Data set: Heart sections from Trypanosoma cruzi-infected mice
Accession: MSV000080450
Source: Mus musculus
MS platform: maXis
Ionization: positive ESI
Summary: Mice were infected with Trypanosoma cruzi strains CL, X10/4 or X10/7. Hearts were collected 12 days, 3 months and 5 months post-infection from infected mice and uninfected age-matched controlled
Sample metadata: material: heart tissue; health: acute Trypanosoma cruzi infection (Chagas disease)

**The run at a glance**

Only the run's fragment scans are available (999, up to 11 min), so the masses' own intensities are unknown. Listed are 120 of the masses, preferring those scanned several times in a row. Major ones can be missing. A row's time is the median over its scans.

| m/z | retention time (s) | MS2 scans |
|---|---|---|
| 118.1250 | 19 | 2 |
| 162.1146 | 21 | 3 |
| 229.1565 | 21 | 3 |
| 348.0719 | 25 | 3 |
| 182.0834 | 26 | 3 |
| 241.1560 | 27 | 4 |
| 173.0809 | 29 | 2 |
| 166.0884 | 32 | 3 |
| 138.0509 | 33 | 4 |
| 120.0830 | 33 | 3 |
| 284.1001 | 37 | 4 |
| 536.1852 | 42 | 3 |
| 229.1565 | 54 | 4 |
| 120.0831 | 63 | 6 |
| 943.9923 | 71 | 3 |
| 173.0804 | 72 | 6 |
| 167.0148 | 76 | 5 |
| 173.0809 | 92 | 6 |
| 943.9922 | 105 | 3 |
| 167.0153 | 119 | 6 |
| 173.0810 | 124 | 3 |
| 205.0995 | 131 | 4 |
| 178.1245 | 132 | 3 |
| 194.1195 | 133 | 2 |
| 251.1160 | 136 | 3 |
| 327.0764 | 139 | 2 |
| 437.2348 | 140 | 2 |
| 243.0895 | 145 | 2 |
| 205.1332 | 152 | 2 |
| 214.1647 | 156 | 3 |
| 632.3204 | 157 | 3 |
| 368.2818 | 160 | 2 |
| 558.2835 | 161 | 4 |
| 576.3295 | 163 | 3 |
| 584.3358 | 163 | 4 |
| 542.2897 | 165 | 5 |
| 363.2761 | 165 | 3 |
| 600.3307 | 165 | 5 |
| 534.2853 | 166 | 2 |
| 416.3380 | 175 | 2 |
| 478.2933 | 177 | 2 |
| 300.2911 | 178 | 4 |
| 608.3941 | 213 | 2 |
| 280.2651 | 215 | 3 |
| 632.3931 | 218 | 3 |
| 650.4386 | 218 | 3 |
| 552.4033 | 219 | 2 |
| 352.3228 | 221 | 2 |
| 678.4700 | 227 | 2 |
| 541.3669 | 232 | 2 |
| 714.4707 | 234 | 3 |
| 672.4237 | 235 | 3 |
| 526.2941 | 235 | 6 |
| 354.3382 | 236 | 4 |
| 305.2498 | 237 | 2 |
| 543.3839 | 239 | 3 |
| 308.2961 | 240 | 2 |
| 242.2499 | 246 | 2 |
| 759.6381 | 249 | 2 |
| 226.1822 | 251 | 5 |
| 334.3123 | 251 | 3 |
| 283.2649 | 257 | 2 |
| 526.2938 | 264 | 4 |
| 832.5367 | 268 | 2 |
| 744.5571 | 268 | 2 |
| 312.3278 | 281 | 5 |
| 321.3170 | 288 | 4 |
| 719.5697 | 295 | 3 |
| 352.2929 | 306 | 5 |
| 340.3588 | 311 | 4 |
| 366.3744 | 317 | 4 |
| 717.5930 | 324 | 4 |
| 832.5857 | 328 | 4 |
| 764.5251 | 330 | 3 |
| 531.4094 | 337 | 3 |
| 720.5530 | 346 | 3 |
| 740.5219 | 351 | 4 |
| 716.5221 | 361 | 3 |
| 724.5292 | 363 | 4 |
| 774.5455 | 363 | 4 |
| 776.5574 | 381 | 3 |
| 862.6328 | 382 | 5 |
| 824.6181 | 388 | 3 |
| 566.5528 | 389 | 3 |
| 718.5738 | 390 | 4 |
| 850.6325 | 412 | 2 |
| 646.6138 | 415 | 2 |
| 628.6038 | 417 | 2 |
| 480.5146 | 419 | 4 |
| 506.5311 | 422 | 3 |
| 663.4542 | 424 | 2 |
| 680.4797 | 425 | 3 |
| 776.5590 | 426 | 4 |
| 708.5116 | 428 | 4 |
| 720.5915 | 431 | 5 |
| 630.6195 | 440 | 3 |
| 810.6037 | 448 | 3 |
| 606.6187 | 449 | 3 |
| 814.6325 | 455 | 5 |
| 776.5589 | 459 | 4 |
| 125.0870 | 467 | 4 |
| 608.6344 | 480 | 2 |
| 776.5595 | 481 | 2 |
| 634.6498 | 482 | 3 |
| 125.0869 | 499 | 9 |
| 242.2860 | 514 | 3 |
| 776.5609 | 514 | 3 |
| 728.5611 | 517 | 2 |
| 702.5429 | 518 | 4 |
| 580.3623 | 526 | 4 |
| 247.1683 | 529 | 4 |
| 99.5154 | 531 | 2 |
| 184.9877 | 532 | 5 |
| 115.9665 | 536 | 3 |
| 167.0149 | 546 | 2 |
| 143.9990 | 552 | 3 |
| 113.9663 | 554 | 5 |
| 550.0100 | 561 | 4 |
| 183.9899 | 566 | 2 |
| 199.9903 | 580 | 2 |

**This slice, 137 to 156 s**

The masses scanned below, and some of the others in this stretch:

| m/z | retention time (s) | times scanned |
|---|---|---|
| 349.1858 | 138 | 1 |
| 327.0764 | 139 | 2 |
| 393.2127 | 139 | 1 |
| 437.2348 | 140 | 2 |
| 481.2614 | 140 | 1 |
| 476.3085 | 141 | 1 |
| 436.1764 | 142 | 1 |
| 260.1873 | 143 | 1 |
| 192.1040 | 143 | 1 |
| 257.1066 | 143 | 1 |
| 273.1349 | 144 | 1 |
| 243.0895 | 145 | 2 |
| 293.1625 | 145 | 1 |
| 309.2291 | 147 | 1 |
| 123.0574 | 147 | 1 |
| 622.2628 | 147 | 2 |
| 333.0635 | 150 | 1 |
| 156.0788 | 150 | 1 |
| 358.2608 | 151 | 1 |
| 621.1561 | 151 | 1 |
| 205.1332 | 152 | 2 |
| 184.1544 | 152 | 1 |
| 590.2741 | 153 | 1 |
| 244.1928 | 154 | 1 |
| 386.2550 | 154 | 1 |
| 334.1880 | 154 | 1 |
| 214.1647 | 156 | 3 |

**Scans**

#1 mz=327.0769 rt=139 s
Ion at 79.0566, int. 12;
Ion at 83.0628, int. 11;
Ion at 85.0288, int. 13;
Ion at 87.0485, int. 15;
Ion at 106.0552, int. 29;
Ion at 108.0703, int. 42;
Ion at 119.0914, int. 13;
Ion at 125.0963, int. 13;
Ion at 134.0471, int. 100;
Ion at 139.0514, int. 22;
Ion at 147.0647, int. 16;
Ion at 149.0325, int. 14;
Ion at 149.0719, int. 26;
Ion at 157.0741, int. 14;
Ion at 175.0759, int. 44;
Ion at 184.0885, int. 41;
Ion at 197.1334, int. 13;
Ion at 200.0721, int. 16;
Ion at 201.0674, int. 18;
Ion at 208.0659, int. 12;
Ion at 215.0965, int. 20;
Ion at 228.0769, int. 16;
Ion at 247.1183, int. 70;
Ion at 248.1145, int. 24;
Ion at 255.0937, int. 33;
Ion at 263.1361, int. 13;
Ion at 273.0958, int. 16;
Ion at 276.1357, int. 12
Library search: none. Tentative formulas, best first: C12H15N4O5S+, score 0.30. Precursor loses SO3 to 247.1183. Small ions: 85.0288 C4H5O2+.

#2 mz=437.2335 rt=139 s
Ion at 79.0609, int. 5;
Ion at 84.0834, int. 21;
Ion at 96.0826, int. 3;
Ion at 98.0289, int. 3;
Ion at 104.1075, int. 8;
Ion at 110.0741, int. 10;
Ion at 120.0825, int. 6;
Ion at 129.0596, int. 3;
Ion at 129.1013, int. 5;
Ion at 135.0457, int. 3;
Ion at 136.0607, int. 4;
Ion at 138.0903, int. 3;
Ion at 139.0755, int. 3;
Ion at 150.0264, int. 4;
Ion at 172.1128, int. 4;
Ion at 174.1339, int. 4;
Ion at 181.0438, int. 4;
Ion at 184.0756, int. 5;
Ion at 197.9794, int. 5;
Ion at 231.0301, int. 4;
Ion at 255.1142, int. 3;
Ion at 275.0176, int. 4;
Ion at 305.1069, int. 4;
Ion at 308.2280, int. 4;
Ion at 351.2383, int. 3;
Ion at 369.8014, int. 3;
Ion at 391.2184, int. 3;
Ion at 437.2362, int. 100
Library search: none. No formula scored well. Small ions: 172.1128 C12H14N+, 104.1075 C5H14NO+.

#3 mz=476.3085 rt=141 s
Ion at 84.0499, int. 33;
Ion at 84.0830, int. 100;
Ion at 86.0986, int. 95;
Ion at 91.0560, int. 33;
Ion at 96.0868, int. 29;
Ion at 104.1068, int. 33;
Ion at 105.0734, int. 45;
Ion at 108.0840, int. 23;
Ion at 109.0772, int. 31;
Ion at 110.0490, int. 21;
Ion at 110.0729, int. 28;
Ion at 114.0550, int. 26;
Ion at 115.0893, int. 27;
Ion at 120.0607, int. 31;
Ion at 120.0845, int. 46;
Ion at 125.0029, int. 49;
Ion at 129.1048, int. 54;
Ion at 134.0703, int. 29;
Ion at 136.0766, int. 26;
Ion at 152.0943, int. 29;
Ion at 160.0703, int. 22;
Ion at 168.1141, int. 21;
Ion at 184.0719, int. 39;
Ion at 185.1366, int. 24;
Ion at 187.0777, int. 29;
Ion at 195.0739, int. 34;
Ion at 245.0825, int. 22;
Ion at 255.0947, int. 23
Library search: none. No formula scored well. Small ions: 109.0772 C6H9N2+, 104.1068 C5H14NO+.

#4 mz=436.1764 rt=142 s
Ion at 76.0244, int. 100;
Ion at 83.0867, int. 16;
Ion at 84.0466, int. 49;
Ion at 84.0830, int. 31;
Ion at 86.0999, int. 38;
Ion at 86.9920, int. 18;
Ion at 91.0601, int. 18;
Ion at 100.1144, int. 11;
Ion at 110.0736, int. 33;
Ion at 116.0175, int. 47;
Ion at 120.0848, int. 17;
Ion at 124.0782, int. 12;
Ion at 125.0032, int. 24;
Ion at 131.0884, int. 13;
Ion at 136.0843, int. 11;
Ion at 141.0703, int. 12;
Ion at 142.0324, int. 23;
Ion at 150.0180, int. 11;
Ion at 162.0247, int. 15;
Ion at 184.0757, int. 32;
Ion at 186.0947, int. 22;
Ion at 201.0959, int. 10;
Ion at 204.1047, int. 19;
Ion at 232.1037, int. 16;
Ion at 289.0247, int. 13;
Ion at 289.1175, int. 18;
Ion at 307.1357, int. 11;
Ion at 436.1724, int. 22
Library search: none. No formula scored well. Precursor loses C5H7NO3 to 307.1357. Small ions: 141.0703 C11H9+, 83.0867 C6H11+.

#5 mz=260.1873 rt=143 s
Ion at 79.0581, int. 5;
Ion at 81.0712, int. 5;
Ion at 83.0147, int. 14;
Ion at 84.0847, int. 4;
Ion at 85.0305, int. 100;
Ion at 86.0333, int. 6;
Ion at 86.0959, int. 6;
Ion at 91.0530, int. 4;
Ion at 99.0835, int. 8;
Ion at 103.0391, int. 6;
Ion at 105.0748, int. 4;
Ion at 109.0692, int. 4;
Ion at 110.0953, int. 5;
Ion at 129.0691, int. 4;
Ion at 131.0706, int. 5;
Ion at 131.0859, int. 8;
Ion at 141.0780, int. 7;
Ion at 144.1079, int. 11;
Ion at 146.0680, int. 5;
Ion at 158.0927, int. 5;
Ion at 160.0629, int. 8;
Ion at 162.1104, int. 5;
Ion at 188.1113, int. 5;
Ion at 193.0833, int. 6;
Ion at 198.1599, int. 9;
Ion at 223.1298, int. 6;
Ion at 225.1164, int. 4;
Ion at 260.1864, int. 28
Best ion formula, uncertain: C13H26NO4+. Much of the strong signal is not assigned to this ion.

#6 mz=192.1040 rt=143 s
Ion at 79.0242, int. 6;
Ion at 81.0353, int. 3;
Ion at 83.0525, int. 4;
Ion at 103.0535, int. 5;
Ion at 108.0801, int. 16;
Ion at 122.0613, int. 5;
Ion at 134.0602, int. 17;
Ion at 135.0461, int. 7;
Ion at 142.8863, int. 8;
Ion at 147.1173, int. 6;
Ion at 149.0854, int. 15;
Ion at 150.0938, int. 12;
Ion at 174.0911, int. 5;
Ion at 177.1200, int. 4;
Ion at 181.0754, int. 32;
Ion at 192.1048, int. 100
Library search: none. No formula scored well. Precursor loses C2H2O to 150.0938.

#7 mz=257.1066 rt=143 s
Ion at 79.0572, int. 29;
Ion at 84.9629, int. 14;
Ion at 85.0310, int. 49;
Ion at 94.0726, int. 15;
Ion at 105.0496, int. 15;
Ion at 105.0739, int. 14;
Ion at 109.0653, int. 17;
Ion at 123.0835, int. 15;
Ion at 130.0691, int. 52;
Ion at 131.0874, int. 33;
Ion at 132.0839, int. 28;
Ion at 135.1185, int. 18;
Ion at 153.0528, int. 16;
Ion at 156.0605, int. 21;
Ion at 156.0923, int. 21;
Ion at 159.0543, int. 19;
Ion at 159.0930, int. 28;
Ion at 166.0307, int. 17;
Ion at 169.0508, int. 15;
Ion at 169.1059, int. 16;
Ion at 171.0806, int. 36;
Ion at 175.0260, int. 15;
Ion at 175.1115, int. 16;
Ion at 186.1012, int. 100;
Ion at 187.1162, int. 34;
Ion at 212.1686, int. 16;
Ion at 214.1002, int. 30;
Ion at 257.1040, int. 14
Best ion formula, uncertain: C13H13N4O2+. This scan alone may not settle the call. Much of the strong signal is not assigned to this ion.

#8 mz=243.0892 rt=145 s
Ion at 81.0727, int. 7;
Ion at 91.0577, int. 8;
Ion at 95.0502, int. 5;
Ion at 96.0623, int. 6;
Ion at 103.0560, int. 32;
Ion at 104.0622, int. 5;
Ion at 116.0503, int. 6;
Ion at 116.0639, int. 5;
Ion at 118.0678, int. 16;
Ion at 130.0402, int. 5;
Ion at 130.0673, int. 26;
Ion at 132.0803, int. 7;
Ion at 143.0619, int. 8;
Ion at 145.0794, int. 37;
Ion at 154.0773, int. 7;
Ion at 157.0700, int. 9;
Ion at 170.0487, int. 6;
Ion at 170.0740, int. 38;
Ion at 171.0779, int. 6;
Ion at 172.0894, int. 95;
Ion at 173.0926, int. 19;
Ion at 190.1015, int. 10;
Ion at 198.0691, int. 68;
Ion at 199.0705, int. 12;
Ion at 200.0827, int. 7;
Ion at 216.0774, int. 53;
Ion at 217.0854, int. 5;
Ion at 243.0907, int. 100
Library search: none. Tentative formulas, best first: C11H16ClN2O2+, score 0.44. Precursor loses HCN to 216.0774, CH3NO to 198.0691. Small ions: 116.0503 C8H6N+.

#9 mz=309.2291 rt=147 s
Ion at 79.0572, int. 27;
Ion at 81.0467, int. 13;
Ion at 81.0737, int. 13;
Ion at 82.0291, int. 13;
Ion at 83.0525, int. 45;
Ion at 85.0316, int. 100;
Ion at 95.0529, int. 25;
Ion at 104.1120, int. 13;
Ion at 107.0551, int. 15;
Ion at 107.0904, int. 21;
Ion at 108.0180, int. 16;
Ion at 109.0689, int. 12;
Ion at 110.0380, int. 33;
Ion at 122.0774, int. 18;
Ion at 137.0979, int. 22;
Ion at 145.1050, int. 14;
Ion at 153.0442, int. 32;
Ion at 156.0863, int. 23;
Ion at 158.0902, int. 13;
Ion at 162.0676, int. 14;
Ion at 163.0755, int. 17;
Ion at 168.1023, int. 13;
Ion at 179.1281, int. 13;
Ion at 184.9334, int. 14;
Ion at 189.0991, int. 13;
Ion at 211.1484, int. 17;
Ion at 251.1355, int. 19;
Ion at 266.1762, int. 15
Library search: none. No formula scored well. Small ions: 108.0180 C4H2N3O+, 82.0291 C4H4NO+.

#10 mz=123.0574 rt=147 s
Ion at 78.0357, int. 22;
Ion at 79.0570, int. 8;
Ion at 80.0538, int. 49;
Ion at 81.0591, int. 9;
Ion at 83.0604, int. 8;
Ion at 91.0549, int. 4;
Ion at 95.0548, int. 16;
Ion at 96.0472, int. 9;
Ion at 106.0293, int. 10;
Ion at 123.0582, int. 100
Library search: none. No formula scored well. Precursor loses HCN to 96.0472, CH3NO to 78.0357.

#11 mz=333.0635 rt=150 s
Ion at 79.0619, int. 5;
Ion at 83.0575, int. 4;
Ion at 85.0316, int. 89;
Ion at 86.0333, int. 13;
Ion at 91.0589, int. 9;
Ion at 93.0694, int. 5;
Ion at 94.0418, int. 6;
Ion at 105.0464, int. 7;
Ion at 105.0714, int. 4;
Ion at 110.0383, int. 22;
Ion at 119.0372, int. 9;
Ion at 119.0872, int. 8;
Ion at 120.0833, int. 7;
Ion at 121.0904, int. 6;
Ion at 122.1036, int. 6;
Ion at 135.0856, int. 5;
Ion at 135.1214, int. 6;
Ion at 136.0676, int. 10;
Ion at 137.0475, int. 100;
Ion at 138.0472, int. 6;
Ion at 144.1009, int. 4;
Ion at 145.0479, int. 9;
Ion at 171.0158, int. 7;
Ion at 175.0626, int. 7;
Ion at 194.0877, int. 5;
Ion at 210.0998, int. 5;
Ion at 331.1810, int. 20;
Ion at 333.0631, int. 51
Composition C12H14N4NaO4S+; not identified further. This ion alone may not settle the call.

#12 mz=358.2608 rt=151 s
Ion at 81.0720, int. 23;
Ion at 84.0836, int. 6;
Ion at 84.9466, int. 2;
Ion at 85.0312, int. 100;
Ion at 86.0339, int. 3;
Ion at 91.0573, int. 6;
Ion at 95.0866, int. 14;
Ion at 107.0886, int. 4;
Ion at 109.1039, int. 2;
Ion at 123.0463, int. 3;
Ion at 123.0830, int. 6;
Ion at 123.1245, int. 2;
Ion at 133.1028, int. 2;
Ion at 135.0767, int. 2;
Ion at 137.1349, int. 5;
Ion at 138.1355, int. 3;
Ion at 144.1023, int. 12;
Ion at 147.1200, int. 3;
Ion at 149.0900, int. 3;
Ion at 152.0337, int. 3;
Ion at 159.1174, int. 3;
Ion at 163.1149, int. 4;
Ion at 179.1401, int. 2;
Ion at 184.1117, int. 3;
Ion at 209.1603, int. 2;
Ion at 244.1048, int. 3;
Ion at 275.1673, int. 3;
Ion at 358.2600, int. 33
Composition C19H36NO5+; not identified further. This scan alone may not settle the call. Much of the strong signal is not assigned to this ion.

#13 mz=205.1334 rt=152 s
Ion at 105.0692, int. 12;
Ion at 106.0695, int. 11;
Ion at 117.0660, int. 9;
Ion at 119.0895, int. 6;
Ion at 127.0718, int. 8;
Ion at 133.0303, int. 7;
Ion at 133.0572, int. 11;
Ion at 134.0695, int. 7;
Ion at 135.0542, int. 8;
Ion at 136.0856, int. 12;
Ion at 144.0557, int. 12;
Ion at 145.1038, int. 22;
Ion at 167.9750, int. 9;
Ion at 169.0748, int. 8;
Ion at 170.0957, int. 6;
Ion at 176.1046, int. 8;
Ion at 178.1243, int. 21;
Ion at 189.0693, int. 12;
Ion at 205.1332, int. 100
Best ion formula, uncertain: C12H17N2O+. This scan alone may not settle the call.

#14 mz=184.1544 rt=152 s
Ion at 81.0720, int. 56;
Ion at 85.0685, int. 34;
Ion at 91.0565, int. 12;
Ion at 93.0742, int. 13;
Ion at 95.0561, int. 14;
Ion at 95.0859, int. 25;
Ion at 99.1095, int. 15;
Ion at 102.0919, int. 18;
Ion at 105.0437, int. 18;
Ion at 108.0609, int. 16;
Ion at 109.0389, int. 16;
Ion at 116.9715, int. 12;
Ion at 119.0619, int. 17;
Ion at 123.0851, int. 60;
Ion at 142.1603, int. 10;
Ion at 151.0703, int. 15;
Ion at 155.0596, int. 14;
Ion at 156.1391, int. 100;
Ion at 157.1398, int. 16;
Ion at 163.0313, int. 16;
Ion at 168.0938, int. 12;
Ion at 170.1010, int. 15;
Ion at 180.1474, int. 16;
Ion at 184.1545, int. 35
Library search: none. No formula scored well.

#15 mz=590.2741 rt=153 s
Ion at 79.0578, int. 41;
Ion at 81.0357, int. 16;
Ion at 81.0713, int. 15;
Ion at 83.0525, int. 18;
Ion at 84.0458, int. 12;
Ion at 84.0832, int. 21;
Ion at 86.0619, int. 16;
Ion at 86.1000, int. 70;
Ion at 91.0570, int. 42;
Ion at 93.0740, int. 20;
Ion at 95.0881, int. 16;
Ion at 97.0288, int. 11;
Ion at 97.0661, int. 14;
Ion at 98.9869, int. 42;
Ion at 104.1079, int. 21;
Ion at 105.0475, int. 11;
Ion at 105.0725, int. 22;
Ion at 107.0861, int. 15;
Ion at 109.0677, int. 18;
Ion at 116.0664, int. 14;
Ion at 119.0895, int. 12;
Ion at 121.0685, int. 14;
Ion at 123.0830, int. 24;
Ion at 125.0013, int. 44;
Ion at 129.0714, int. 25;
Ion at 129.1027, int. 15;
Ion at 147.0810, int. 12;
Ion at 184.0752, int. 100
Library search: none. No formula scored well. Small ions: 107.0861 C8H11+, 104.1079 C5H14NO+, 97.0661 C6H9O+, 84.0458 C4H6NO+, 81.0713 C6H9+.

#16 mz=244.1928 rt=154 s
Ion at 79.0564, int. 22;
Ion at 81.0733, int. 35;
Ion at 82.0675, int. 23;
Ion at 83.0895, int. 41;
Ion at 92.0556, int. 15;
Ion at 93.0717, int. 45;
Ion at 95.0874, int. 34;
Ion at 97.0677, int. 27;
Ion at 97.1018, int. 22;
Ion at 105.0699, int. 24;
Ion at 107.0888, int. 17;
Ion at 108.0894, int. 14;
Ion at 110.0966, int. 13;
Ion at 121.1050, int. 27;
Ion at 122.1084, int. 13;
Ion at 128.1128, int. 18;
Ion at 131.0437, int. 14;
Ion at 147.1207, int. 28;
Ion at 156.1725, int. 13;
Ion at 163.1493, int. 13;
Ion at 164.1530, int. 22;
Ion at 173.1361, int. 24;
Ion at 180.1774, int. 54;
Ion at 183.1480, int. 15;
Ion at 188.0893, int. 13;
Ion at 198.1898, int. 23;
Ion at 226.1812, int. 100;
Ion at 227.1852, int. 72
Composition C13H26NO3+; not identified further. Much of the strong signal is not assigned to this ion.

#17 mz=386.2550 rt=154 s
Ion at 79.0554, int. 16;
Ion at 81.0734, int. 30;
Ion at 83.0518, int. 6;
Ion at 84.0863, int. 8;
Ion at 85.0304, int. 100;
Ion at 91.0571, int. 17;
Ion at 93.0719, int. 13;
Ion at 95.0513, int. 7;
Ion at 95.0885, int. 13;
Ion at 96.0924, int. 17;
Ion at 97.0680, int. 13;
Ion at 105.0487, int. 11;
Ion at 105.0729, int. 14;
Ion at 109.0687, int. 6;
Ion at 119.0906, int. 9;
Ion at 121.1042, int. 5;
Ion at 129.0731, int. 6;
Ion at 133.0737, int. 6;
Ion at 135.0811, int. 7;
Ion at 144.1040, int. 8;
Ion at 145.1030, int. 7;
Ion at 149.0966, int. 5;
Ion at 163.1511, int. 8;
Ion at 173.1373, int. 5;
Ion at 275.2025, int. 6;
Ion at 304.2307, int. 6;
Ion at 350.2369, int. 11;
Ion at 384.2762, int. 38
Best ion formula, uncertain: C20H36NO6+. This scan alone may not settle the call. Much of the strong signal is not assigned to this ion.

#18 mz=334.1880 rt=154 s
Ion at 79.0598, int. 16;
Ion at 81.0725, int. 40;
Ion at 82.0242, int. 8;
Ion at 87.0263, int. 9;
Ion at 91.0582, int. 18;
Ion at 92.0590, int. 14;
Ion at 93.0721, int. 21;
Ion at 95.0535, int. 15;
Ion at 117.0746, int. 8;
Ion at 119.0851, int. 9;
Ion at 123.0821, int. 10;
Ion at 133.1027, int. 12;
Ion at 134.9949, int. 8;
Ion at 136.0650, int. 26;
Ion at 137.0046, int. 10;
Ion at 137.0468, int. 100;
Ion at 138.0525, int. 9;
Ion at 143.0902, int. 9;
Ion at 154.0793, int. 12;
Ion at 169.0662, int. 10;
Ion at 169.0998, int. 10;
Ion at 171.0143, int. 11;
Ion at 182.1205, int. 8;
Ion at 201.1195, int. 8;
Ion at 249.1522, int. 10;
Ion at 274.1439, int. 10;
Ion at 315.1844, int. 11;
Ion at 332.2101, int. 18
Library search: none. No formula scored well. Small ions: 123.0821 C8H11O+.

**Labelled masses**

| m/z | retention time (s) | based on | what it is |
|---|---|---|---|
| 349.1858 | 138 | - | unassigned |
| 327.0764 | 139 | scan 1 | unassigned |
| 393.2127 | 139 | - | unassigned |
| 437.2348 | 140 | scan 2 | unassigned |
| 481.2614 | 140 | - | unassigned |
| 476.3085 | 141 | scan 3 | unassigned |
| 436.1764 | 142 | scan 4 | unassigned |
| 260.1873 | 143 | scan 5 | tentatively C13H26NO4+ (the spectrum may be mixed) |
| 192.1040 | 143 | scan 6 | unassigned |
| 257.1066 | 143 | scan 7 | tentatively C13H13N4O2+ (the spectrum may be mixed) |
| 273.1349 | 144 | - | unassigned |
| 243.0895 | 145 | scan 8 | unassigned |
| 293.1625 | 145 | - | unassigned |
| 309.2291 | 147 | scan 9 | unassigned |
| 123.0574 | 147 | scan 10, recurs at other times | unassigned (perhaps background, or a peak's tail) |
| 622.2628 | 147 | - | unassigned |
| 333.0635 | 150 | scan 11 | probably C12H14N4NaO4S+ |
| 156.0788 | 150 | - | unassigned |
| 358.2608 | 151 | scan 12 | probably C19H36NO5+ (the spectrum may be mixed) |
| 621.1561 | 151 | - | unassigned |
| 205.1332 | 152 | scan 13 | tentatively C12H17N2O+ |
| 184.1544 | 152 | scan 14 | unassigned |
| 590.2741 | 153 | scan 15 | unassigned |
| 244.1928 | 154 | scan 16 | probably C13H26NO3+ (the spectrum may be mixed) |
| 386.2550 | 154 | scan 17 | tentatively C20H36NO6+ (the spectrum may be mixed) |
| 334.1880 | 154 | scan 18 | unassigned |
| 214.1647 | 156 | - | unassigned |